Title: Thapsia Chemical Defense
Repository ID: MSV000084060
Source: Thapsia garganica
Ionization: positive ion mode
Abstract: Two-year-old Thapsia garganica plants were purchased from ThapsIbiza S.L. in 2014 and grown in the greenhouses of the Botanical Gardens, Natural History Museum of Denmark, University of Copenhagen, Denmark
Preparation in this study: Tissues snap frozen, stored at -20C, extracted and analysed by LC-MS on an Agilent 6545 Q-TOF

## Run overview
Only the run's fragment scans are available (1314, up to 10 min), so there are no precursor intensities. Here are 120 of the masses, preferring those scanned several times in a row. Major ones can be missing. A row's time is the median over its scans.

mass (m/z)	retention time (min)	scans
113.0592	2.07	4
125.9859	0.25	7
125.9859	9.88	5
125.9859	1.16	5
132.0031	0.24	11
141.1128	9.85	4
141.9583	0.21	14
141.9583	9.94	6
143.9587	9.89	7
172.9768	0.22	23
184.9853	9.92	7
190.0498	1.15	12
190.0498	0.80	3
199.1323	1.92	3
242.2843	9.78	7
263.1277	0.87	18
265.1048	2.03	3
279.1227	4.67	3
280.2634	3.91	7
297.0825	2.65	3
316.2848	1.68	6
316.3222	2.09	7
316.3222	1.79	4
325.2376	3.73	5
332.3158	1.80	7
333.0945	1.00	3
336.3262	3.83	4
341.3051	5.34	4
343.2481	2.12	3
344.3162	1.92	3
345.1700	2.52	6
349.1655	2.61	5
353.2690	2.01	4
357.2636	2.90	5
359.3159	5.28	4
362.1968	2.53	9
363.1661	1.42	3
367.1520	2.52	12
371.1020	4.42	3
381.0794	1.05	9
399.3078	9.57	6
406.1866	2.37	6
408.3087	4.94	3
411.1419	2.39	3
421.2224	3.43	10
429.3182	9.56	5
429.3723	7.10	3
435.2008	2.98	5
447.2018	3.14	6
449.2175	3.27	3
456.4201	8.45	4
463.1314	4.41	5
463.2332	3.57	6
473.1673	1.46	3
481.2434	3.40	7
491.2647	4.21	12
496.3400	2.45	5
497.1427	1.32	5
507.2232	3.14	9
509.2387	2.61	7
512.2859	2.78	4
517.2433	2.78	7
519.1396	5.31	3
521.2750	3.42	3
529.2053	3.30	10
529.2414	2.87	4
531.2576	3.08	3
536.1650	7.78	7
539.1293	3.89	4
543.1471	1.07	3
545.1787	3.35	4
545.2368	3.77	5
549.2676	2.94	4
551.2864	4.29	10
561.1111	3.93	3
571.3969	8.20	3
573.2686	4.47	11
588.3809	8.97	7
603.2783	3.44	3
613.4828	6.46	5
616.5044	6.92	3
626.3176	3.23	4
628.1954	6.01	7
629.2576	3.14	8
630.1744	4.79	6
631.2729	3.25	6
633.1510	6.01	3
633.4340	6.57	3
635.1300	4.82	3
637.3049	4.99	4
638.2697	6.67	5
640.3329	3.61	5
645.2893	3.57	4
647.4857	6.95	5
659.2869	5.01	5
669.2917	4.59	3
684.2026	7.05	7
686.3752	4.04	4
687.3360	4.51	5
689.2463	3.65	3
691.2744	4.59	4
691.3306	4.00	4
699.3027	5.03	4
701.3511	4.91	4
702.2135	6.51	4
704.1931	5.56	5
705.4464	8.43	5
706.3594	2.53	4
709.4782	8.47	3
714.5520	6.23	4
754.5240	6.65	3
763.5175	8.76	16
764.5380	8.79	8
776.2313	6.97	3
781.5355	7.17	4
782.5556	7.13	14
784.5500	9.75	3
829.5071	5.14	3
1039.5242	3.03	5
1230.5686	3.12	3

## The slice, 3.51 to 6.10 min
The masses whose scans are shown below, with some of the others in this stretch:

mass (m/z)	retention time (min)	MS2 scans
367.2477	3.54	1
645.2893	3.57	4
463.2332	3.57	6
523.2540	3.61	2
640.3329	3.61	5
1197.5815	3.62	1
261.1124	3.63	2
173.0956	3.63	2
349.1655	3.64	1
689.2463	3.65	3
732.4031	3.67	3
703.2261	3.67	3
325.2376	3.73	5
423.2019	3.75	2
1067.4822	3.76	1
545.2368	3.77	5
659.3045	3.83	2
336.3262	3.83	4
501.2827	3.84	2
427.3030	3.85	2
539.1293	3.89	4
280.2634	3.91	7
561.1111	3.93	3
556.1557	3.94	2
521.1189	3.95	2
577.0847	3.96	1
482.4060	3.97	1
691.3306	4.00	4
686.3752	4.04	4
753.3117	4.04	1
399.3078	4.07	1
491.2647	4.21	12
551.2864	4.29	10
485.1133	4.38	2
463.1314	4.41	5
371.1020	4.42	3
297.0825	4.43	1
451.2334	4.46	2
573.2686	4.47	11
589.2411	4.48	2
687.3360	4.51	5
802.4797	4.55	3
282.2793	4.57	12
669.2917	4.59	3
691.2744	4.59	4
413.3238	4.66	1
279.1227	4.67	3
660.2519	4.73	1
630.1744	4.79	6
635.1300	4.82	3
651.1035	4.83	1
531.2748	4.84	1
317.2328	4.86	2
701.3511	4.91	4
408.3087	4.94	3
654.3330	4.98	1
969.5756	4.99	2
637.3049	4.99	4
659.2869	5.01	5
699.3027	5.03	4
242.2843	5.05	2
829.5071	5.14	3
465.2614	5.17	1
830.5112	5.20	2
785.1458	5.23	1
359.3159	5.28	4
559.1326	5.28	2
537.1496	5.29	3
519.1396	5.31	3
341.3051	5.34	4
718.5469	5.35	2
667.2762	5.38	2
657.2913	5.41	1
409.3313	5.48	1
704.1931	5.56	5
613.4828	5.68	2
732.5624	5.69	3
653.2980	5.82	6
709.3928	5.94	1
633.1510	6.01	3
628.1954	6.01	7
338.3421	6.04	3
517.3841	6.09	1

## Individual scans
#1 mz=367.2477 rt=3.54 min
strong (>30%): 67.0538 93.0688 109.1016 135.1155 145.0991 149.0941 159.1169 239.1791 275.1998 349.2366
Likely formula C21H34O5 ([M+H]+, ion C21H35O5+).
Annotated peaks: 349.2366 C21H33O4+ loss of H2O; 275.1998 C18H27O2+ loss of C3H8O3; 239.1791 C18H23+; 159.1169 C12H15+; 135.1155 C10H15+; 109.1016 C8H13+; 93.0688 C7H9+; 67.0538 C5H7+

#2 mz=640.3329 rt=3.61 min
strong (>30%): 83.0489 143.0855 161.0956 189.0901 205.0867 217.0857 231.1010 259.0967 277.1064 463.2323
Likely formula C32H46O12 ([M+NH4]+, ion C32H50NO12+). Likely class: Carboxylic acids and derivatives.
Annotated peaks: 463.2323 C25H35O8+; 277.1064 C15H17O5+; 259.0967 C15H15O4+; 231.1010 C14H15O3+; 217.0857 C13H13O3+; 205.0867 C12H13O3+; 189.0901 C12H13O2+; 161.0956 C11H13O+; 143.0855 C11H11+; 83.0489 C5H7O+
Structure candidates for C32H46O12 [M+NH4]+, most likely first: thapsigargicin, CC=C(C)C(=O)OC1C(C)=C2C(C1OC(=O)CCCCC)C(C)(OC(C)=O)CC(OC(=O)CCC)C1(O)C2OC(=O)C1(C)O (0.43); CC=C(C)C(=O)OC1C(C)=C2C(C1OC(=O)CCCC)C(C)(OC(C)=O)CC(OC(=O)C(C)CC)C1(O)C2OC(=O)C1(C)O (0.07); something else (0.50)

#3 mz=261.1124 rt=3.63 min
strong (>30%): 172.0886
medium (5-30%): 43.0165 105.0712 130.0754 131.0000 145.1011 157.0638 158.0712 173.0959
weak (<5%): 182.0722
Composition C15H17O4+; not identified further.
Annotated peaks: 173.0959 C12H13O+ loss of C3H4O3; 172.0886 C12H12O+•; 158.0712 C11H10O+•; 157.0638 C11H9O+; 145.1011 C11H13+

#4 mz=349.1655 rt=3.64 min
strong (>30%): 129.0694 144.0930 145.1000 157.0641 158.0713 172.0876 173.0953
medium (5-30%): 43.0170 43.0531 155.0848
Likely formula C19H24O6 ([M+H]+, ion C19H25O6+).
Annotated peaks: 173.0953 C12H13O+; 172.0876 C12H12O+•; 158.0713 C11H10O+•; 157.0641 C11H9O+; 155.0848 C12H11+; 145.1000 C11H13+; 144.0930 C11H12+•; 129.0694 C10H9+; 43.0531 C3H7+; 43.0170 C2H3O+

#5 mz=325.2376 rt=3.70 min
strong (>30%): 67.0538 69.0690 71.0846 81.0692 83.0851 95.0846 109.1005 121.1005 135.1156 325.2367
Level 3: related to MG 16:1, with -H4 (-4.0313 Da). Ion C19H33O4+, neutral C19H32O4. Reads as four fewer hydrogens (two more double bonds or rings). The link is tentative.
Annotated peaks: 325.2367 precursor; 135.1156 C10H15+; 121.1005 C9H13+; 109.1005 C8H13+; 95.0846 C7H11+; 83.0851 C6H11+; 81.0692 C6H9+; 71.0846 C5H11+; 69.0690 C5H9+; 67.0538 C5H7+

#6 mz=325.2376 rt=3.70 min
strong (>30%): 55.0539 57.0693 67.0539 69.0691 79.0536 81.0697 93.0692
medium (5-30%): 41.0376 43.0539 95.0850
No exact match. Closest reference: MG 16:1 ([M+H-H2O]+ 311.2581), shifted by +13.9793 (+O -H2). Ion formula C19H33O4+. Likely change: CH2 oxidized to a carbonyl. The scaffold is a hypothesis.
Annotated peaks: 95.0850 C7H11+; 93.0692 C7H9+; 81.0697 C6H9+; 79.0536 C6H7+; 69.0691 C5H9+; 67.0539 C5H7+; 57.0693 C4H9+; 55.0539 C4H7+

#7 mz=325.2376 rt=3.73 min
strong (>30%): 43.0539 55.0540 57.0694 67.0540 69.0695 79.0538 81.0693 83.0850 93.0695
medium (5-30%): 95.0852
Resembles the [M+H]+ spectrum of 10-Gingerol (CCCCCCCCCC(O)CC(=O)CCc1ccc(O)c(OC)c1, m/z 351.2530); the precursor differs by -C2H2. Likely C19H32O4, observed as [M+H]+. Suggests C2H2 fewer. The formula is firmer than the structure.
Annotated peaks: 95.0852 C7H11+; 93.0695 C7H9+; 83.0850 C6H11+; 81.0693 C6H9+; 79.0538 C6H7+; 69.0695 C5H9+; 67.0540 C5H7+; 57.0694 C4H9+; 55.0540 C4H7+; 43.0539 C3H7+

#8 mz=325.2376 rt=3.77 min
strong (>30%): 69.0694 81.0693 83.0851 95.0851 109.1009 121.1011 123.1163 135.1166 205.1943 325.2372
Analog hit: MG 16:1 | [M+H-H2O]+ | delta +13.9793 | +O -H2. That gives C19H33O4+. Probably CH2 oxidized to a carbonyl; the site is not known. The link is tentative.
Annotated peaks: 325.2372 precursor; 135.1166 C10H15+; 123.1163 C9H15+; 121.1011 C9H13+; 109.1009 C8H13+; 95.0851 C7H11+; 83.0851 C6H11+; 81.0693 C6H9+; 69.0694 C5H9+

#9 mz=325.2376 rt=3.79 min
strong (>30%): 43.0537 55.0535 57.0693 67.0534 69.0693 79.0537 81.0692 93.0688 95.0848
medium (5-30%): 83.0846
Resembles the [M+H-H2O]+ spectrum of Prostaglandin H1 (CCCCCC(O)C=CC1C2CC(OO2)C1CCCCCCC(=O)O, m/z 337.2373); the precursor differs by -C. That gives C19H33O4+. The formula is firmer than the structure.
Annotated peaks: 95.0848 C7H11+; 93.0688 C7H9+; 83.0846 C6H11+; 81.0692 C6H9+; 79.0537 C6H7+; 69.0693 C5H9+; 67.0534 C5H7+; 57.0693 C4H9+; 55.0535 C4H7+; 43.0537 C3H7+

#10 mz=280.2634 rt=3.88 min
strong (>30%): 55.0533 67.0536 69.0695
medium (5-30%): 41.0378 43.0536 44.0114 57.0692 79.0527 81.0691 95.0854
Composition C18H34NO+; not identified further.
Annotated peaks: 95.0854 C7H11+; 81.0691 C6H9+; 69.0695 C5H9+; 67.0536 C5H7+; 57.0692 C4H9+; 55.0533 C4H7+; 43.0536 C3H7+; 41.0378 C3H5+

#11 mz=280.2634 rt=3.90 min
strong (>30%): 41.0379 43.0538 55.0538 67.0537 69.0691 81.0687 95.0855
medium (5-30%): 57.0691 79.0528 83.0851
Composition C18H34NO+; not identified further.
Annotated peaks: 95.0855 C7H11+; 83.0851 C6H11+; 81.0687 C6H9+; 69.0691 C5H9+; 67.0537 C5H7+; 57.0691 C4H9+; 55.0538 C4H7+; 43.0538 C3H7+; 41.0379 C3H5+

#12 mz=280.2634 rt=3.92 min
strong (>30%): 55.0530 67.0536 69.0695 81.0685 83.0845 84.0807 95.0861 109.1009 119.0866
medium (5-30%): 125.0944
Composition C18H34NO+; not identified further.
Annotated peaks: 109.1009 C8H13+; 95.0861 C7H11+; 84.0807 C5H10N+; 83.0845 C6H11+; 69.0695 C5H9+; 67.0536 C5H7+; 55.0530 C4H7+

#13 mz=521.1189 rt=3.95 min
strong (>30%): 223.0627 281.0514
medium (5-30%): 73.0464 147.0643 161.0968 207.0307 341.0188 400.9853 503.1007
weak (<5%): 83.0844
Reads as siloxane background ion.

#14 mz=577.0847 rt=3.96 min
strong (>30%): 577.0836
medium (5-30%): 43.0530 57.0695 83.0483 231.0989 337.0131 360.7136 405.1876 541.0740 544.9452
Small ions: 57.0695 C4H9+, 43.0530 C3H7+.

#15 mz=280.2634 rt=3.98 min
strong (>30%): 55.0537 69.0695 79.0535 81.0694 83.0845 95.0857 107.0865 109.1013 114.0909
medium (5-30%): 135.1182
Composition C18H34NO+; not identified further.
Annotated peaks: 114.0909 C6H12NO+; 109.1013 C8H13+; 95.0857 C7H11+; 83.0845 C6H11+; 81.0694 C6H9+; 79.0535 C6H7+; 69.0695 C5H9+; 55.0537 C4H7+

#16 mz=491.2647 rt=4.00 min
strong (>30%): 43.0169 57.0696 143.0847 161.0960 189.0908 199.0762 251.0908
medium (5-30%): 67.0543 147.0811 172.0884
Composition C27H39O8+; not identified further. May be an in-source fragment.
Annotated peaks: 251.0908 C13H15O5+; 199.0762 C13H11O2+; 189.0908 C12H13O2+; 172.0884 C12H12O+•; 161.0960 C11H13O+; 147.0811 C10H11O+; 143.0847 C11H11+; 67.0543 C5H7+; 57.0696 C4H9+; 43.0169 C2H3O+

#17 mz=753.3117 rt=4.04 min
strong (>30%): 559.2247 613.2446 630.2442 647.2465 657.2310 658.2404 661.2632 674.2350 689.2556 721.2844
Tentative composition C40H49O14+.
Annotated peaks: 721.2844 C39H45O13+ loss of CH4O; 689.2556 C38H41O12+; 674.2350 C37H38O12+•; 661.2632 C37H41O11+ loss of C3H8O3; 658.2404 C37H38O11+•; 657.2310 C37H37O11+; 647.2465 C36H39O11+; 630.2442 C36H38O10+•; 613.2446 C29H41O14+
Structure candidates for C40H48O14 [M+H]+, most likely first: COC(=O)C1CC(=O)CCC(C(=O)OC)(C(=O)OC)Cc2ccc(cc2)CC(C(=O)OC)CC(=O)CCC(C(=O)OC)(C(=O)OC)Cc2ccc(cc2)C1 (0.30); COC(=O)C1CC(=O)CCC(C(=O)OC)(C(=O)OC)Cc2cccc(c2)CC(C(=O)OC)CC(=O)CCC(C(=O)OC)(C(=O)OC)Cc2cccc(c2)C1 (0.05); something else (0.65)

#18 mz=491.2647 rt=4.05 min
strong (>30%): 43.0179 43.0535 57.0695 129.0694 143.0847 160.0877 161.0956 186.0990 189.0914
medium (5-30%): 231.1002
Composition C27H39O8+; not identified further. May be an in-source fragment.
Annotated peaks: 231.1002 C14H15O3+; 189.0914 C12H13O2+; 161.0956 C11H13O+; 160.0877 C11H12O+•; 143.0847 C11H11+; 129.0694 C10H9+; 57.0695 C4H9+; 43.0535 C3H7+; 43.0179 C2H3O+

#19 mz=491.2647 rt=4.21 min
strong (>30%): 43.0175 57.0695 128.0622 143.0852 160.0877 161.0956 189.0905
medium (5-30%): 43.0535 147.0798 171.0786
Composition C27H39O8+; not identified further.
Annotated peaks: 189.0905 C12H13O2+; 161.0956 C11H13O+; 160.0877 C11H12O+•; 147.0798 C10H11O+; 143.0852 C11H11+; 128.0622 C10H8+•; 57.0695 C4H9+; 43.0535 C3H7+; 43.0175 C2H3O+

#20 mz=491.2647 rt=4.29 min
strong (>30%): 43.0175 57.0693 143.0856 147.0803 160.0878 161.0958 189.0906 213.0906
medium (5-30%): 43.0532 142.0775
Composition C27H39O8+; not identified further.
Annotated peaks: 213.0906 C14H13O2+; 189.0906 C12H13O2+; 161.0958 C11H13O+; 160.0878 C11H12O+•; 147.0803 C10H11O+; 143.0856 C11H11+; 142.0775 C11H10+•; 57.0693 C4H9+; 43.0532 C3H7+; 43.0175 C2H3O+

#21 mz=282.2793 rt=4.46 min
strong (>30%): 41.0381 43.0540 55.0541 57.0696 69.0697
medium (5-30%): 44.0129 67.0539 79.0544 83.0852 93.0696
Likely formula C18H35NO ([M+H]+, ion C18H36NO+).
Annotated peaks: 93.0696 C7H9+; 83.0852 C6H11+; 79.0544 C6H7+; 69.0697 C5H9+; 67.0539 C5H7+; 57.0696 C4H9+; 55.0541 C4H7+; 44.0129 CH2NO+; 43.0540 C3H7+; 41.0381 C3H5+

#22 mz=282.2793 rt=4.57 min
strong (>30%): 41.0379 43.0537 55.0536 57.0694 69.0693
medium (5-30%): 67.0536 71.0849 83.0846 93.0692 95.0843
Composition C18H36NO+; not identified further.
Annotated peaks: 95.0843 C7H11+; 93.0692 C7H9+; 83.0846 C6H11+; 71.0849 C5H11+; 69.0693 C5H9+; 67.0536 C5H7+; 57.0694 C4H9+; 55.0536 C4H7+; 43.0537 C3H7+; 41.0379 C3H5+

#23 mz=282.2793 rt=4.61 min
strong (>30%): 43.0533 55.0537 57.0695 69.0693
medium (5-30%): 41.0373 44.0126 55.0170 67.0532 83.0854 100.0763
Likely formula C18H35NO ([M+H]+, ion C18H36NO+).
Annotated peaks: 100.0763 C5H10NO+; 83.0854 C6H11+; 69.0693 C5H9+; 67.0532 C5H7+; 57.0695 C4H9+; 55.0537 C4H7+; 55.0170 C3H3O+; 44.0126 CH2NO+; 43.0533 C3H7+

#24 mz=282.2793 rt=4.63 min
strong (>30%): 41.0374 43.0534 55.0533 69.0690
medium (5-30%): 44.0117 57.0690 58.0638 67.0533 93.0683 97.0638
Composition C18H36NO+; not identified further.
Annotated peaks: 97.0638 C6H9O+; 69.0690 C5H9+; 67.0533 C5H7+; 57.0690 C4H9+; 55.0533 C4H7+; 43.0534 C3H7+; 41.0374 C3H5+

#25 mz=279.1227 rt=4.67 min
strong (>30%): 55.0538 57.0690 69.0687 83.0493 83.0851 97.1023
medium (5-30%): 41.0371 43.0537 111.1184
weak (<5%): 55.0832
Likely formula C15H18O5 ([M+H]+, ion C15H19O5+).
Annotated peaks: 83.0851 C6H11+; 83.0493 C5H7O+; 69.0687 C5H9+; 57.0690 C4H9+; 55.0538 C4H7+; 43.0537 C3H7+

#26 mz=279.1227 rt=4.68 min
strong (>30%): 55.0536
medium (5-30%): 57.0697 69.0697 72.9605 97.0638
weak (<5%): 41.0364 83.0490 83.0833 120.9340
Composition C15H19O5+; not identified further.
Annotated peaks: 97.0638 C6H9O+; 69.0697 C5H9+; 57.0697 C4H9+; 55.0536 C4H7+

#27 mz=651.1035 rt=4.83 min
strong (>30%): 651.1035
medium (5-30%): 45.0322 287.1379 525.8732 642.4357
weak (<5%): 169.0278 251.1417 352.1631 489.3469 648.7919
Small ions: 45.0322 C2H5O+.

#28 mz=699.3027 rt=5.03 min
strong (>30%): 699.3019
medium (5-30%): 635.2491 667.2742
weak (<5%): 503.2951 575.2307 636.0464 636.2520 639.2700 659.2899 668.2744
Likely formula C38H42N4O9 ([M+H]+, ion C38H43N4O9+). Likely class: Tetrapyrroles and derivatives.
Annotated peaks: 699.3019 precursor; 667.2742 C37H39N4O8+ loss of CH4O; 635.2491 C36H35N4O7+; 503.2951 C36H39O2+
Structure candidates for C38H42N4O9 [M+H]+, most likely first: COC(=O)CCC1=C(CC(=O)OC)c2cc3[nH]c(cc4nc(cc5[nH]c(cc1n2)c(CCC(=O)OC)c5CC(=O)OC)C(C)(C)C4=O)c(C)c3C (0.10); COC(=O)CCC1=C(CC(=O)OC)c2cc3[nH]c(cc4nc(cc5[nH]c(cc1n2)c(CCC(=O)OC)c5CC(=O)OC)C(=O)C4(C)C)c(C)c3C (0.08); CCc1c(C)c2cc3[nH]c(cc4nc(c(C(C(=O)OC)C(=O)OC)c5nc(cc1[nH]2)C(C)=C5C(=O)OC)C(CCC(=O)OC)C4C)c(C)c3C=O (in silico) (0.04); something else (0.78)

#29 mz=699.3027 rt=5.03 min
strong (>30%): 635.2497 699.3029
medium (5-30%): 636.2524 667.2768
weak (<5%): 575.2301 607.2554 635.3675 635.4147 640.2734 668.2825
Likely formula C38H42N4O9 ([M+H]+, ion C38H43N4O9+). Likely class: Tetrapyrroles and derivatives.
Annotated peaks: 699.3029 precursor; 667.2768 C37H39N4O8+ loss of CH4O; 635.2497 C36H35N4O7+
Structure candidates for C38H42N4O9 [M+H]+, most likely first: COC(=O)CCC1=C(CC(=O)OC)c2cc3[nH]c(cc4nc(cc5[nH]c(cc1n2)c(CCC(=O)OC)c5CC(=O)OC)C(C)(C)C4=O)c(C)c3C (0.10); COC(=O)CCC1=C(CC(=O)OC)c2cc3[nH]c(cc4nc(cc5[nH]c(cc1n2)c(CCC(=O)OC)c5CC(=O)OC)C(=O)C4(C)C)c(C)c3C (0.08); CCc1c(C)c2cc3[nH]c(cc4nc(c(C(C(=O)OC)C(=O)OC)c5nc(cc1[nH]2)C(C)=C5C(=O)OC)C(CCC(=O)OC)C4C)c(C)c3C=O (in silico) (0.04); something else (0.78)

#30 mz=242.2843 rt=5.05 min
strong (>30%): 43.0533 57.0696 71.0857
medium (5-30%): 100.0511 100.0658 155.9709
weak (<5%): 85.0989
Composition C16H36N+; not identified further. Likely class: Organonitrogen compounds.
Annotated peaks: 71.0857 C5H11+; 57.0696 C4H9+; 43.0533 C3H7+

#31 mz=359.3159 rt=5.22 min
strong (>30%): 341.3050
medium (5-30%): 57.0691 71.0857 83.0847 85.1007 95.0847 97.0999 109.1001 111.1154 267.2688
Tentative: MG 18:0 (C21H42O4, [M+H]+). Compound class: monoacylglycerol.
Annotated peaks: 341.3050 C21H41O3+ loss of H2O; 267.2688 C18H35O+ loss of C3H8O3; 111.1154 C8H15+; 109.1001 C8H13+; 97.0999 C7H13+; 95.0847 C7H11+; 85.1007 C6H13+; 83.0847 C6H11+; 71.0857 C5H11+; 57.0691 C4H9+

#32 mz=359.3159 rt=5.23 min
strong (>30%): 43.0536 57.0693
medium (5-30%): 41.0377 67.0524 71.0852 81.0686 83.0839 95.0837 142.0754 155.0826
Likely formula C21H42O4 ([M+H]+, ion C21H43O4+). Likely class: Glycerolipids.
Annotated peaks: 81.0686 C6H9+; 71.0852 C5H11+; 57.0693 C4H9+; 43.0536 C3H7+; 41.0377 C3H5+

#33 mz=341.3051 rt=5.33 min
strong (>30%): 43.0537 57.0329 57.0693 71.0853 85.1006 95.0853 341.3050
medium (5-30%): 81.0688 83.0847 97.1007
Appears at about the same time as scan 31, and the two masses fit one molecule, C21H42O4, as [M+H]+ there and [M+H-H2O]+ here. The ion is then C21H41O3+.
Annotated peaks: 341.3050 precursor; 97.1007 C7H13+; 95.0853 C7H11+; 85.1006 C6H13+; 83.0847 C6H11+; 81.0688 C6H9+; 71.0853 C5H11+; 57.0693 C4H9+; 57.0329 C3H5O+; 43.0537 C3H7+

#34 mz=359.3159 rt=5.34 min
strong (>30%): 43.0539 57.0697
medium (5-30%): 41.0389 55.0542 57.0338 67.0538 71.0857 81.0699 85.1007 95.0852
Likely formula C21H42O4 ([M+H]+, ion C21H43O4+). Likely class: Glycerolipids.
Annotated peaks: 95.0852 C7H11+; 85.1007 C6H13+; 81.0699 C6H9+; 71.0857 C5H11+; 67.0538 C5H7+; 57.0697 C4H9+; 57.0338 C3H5O+; 55.0542 C4H7+; 43.0539 C3H7+; 41.0389 C3H5+

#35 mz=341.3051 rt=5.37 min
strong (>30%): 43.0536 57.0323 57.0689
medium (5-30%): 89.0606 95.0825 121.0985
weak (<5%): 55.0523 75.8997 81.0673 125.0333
Elutes with scan 31, and together they fit one molecule, C21H42O4, as [M+H]+ there and [M+H-H2O]+ here. That would make the ion C21H41O3+.
Annotated peaks: 57.0689 C4H9+; 57.0323 C3H5O+; 43.0536 C3H7+

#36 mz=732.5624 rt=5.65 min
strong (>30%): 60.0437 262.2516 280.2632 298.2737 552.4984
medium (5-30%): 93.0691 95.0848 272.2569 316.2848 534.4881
Likely formula C40H77NO10 ([M+H]+, ion C40H78NO10+). Likely class: Sphingolipids.
Annotated peaks: 552.4984 C34H66NO4+; 534.4881 C34H64NO3+; 316.2848 C18H38NO3+; 298.2737 C18H36NO2+; 280.2632 C18H34NO+; 272.2569 C16H34NO2+; 262.2516 C18H32N+; 95.0848 C7H11+; 93.0691 C7H9+; 60.0437 C2H6NO+

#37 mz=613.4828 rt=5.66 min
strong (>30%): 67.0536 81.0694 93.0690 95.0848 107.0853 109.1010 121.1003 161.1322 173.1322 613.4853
Composition C39H65O5+; not identified further. Likely class: Glycerolipids.
Annotated peaks: 613.4853 precursor; 173.1322 C13H17+; 161.1322 C12H17+; 121.1003 C9H13+; 109.1010 C8H13+; 107.0853 C8H11+; 95.0848 C7H11+; 93.0690 C7H9+; 81.0694 C6H9+; 67.0536 C5H7+

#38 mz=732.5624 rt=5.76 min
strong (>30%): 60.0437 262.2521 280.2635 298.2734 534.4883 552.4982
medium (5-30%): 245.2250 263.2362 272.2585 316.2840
Likely formula C40H77NO10 ([M+H]+, ion C40H78NO10+). Likely class: Sphingolipids.
Annotated peaks: 552.4982 C34H66NO4+; 534.4883 C34H64NO3+; 316.2840 C18H38NO3+; 298.2734 C18H36NO2+; 280.2635 C18H34NO+; 272.2585 C16H34NO2+; 263.2362 C18H31O+; 262.2521 C18H32N+; 245.2250 C18H29+; 60.0437 C2H6NO+

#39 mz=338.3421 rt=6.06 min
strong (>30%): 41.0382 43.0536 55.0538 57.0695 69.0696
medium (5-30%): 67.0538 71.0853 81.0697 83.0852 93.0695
Composition C22H44NO+; not identified further. Likely class: Fatty Acyls.
Annotated peaks: 93.0695 C7H9+; 83.0852 C6H11+; 81.0697 C6H9+; 71.0853 C5H11+; 69.0696 C5H9+; 67.0538 C5H7+; 57.0695 C4H9+; 55.0538 C4H7+; 43.0536 C3H7+; 41.0382 C3H5+

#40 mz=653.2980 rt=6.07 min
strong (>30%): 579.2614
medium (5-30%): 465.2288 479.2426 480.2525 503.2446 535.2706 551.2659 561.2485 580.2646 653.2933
Likely formula C37H40N4O7 ([M+H]+, ion C37H41N4O7+). Likely class: Tetrapyrroles and derivatives.
Annotated peaks: 653.2933 precursor; 579.2614 C34H35N4O5+ loss of C3H6O2; 561.2485 C34H33N4O4+ loss of C3H8O3; 551.2659 C33H35N4O4+; 480.2525 C32H34NO3+
Structure candidates for C37H40N4O7 [M+H]+, most likely first: C=Cc1c(C)c2cc3nc(c4c5nc(cc6[nH]c(cc1[nH]2)c(C)c6CC)C(C)=C5C(=O)OC4(OC)C(=O)OC)C(CCC(=O)OC)C3C (0.26); C=Cc1c2[nH]c(c1C)C=C1N=C(C(=C(O)C(=O)OC)C3=NC(=CC4=NC(=C2)C(C)=C4CC)C(C)=C3C(=O)OC)C(CCC(=O)OC)C1C (0.24); CCC1=C(C=O)c2cc3[nH]c(cc4nc(c5c6[nH]c(cc1n2)c(C)c6C(=O)C5(OC)C(=O)OC)C(CCC(=O)OC)C4C)c(C)c3CC (in silico) (0.03); something else (0.47)

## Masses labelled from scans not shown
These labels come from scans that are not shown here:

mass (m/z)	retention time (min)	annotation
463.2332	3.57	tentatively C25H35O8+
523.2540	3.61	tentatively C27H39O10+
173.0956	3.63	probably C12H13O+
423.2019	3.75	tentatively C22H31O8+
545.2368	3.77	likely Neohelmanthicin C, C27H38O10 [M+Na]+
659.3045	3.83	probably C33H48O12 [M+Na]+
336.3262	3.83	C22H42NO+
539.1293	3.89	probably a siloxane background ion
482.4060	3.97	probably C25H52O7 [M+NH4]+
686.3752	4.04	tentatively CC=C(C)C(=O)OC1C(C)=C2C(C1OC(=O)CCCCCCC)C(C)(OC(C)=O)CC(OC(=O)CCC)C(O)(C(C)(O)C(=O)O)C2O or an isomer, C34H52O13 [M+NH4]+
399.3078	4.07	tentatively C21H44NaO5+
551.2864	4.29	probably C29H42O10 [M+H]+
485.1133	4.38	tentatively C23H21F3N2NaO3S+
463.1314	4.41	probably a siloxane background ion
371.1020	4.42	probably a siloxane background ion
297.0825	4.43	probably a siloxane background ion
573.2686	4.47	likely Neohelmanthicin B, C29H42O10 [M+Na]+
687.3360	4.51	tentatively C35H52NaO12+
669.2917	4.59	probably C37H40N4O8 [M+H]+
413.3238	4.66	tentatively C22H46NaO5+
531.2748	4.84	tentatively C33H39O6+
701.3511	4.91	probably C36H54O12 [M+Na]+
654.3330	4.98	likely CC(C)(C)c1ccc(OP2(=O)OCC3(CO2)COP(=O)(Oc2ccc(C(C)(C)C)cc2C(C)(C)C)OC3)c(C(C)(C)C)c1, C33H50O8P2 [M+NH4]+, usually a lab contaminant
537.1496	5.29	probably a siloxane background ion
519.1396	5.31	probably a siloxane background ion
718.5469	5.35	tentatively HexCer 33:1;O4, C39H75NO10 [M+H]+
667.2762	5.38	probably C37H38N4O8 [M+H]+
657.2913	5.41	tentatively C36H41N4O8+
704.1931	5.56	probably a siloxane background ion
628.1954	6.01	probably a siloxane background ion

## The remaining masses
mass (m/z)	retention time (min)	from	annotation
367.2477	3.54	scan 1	probably C21H34O5 [M+H]+
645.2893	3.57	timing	probably [M+Na]+ of the molecule that gives 640.3329 (C32H46O12)
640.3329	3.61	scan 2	probably C32H46O12 [M+NH4]+
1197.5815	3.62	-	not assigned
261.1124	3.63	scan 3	C15H17O4+
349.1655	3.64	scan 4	probably C19H24O6 [M+H]+
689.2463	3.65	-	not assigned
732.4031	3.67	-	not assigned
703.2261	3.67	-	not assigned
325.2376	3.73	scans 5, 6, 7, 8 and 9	probably C19H32O4 [M+H]+
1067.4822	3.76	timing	probably [2M+Na]+ of the molecule that gives 545.2368 (likely Neohelmanthicin C)
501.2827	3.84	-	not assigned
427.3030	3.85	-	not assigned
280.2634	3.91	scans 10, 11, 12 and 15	C18H34NO+
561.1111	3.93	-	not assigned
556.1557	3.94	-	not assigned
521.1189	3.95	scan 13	probably a siloxane background ion
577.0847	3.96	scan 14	not assigned
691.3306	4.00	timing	probably [M+Na]+ of the molecule that gives 686.3752 (C34H52O13)
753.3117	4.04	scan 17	tentatively C40H49O14+
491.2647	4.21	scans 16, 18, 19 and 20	C27H39O8+
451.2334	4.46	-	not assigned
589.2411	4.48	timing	probably [M+K]+ of the molecule that gives 573.2686 (likely Neohelmanthicin B)
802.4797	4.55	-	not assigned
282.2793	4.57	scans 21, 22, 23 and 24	probably C18H35NO [M+H]+
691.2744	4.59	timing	probably [M+Na]+ of the molecule that gives 669.2917 (C37H40N4O8)
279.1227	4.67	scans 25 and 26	probably C15H18O5 [M+H]+
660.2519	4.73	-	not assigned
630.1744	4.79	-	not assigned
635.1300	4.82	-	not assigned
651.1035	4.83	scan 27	not assigned
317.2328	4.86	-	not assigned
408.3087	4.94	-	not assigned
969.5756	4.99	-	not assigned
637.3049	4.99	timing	probably [M+H]+ of the molecule that gives 654.3330 (C33H50O8P2), usually a lab contaminant
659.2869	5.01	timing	probably [M+Na]+ of the molecule that gives 654.3330 (C33H50O8P2), usually a lab contaminant
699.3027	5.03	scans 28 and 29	probably C38H42N4O9 [M+H]+
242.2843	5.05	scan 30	C16H36N+
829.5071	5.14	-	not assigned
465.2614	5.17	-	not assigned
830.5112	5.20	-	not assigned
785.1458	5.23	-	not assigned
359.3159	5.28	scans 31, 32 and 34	tentatively MG 18:0 or an isomer, C21H42O4 [M+H]+
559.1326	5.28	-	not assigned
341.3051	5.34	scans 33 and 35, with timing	probably [M+H-H2O]+ of the molecule that gives 359.3159 (tentatively MG 18:0 or an isomer)
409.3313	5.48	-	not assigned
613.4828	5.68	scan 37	C39H65O5+
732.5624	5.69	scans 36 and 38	probably C40H77NO10 [M+H]+
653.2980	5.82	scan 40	probably C37H40N4O7 [M+H]+
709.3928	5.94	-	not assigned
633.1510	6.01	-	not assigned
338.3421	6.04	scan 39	C22H44NO+
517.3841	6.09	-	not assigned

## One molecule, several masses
- At 3.61 min, 2 masses probably come from one molecule, C32H46O12: 640.3329 [M+NH4]+ and 645.2893 [M+Na]+.
- At 3.77 min, 2 masses probably come from one molecule, likely Neohelmanthicin C (C27H38O10): 545.2368 [M+Na]+ and 1067.4822 [2M+Na]+.
- At 4.04 min, 2 masses probably come from one molecule, tentatively CC=C(C)C(=O)OC1C(C)=C2C(C1OC(=O)CCCCCCC)C(C)(OC(C)=O)CC(OC(=O)CCC)C(O)(C(C)(O)C(=O)O)C2O or an isomer (C34H52O13): 686.3752 [M+NH4]+ and 691.3306 [M+Na]+.
- At 4.47 min, 2 masses probably come from one molecule, likely Neohelmanthicin B (C29H42O10): 573.2686 [M+Na]+ and 589.2411 [M+K]+.
- At 4.59 min, 2 masses probably come from one molecule, C37H40N4O8: 669.2917 [M+H]+ and 691.2744 [M+Na]+.
- At 4.98 min, 3 masses probably come from one molecule, likely CC(C)(C)c1ccc(OP2(=O)OCC3(CO2)COP(=O)(Oc2ccc(C(C)(C)C)cc2C(C)(C)C)OC3)c(C(C)(C)C)c1 (C33H50O8P2), usually a lab contaminant: 654.3330 [M+NH4]+, 637.3049 [M+H]+ and 659.2869 [M+Na]+.
- At 5.28 min, 2 masses probably come from one molecule, tentatively MG 18:0 or an isomer (C21H42O4): 359.3159 [M+H]+ and 341.3051 [M+H-H2O]+.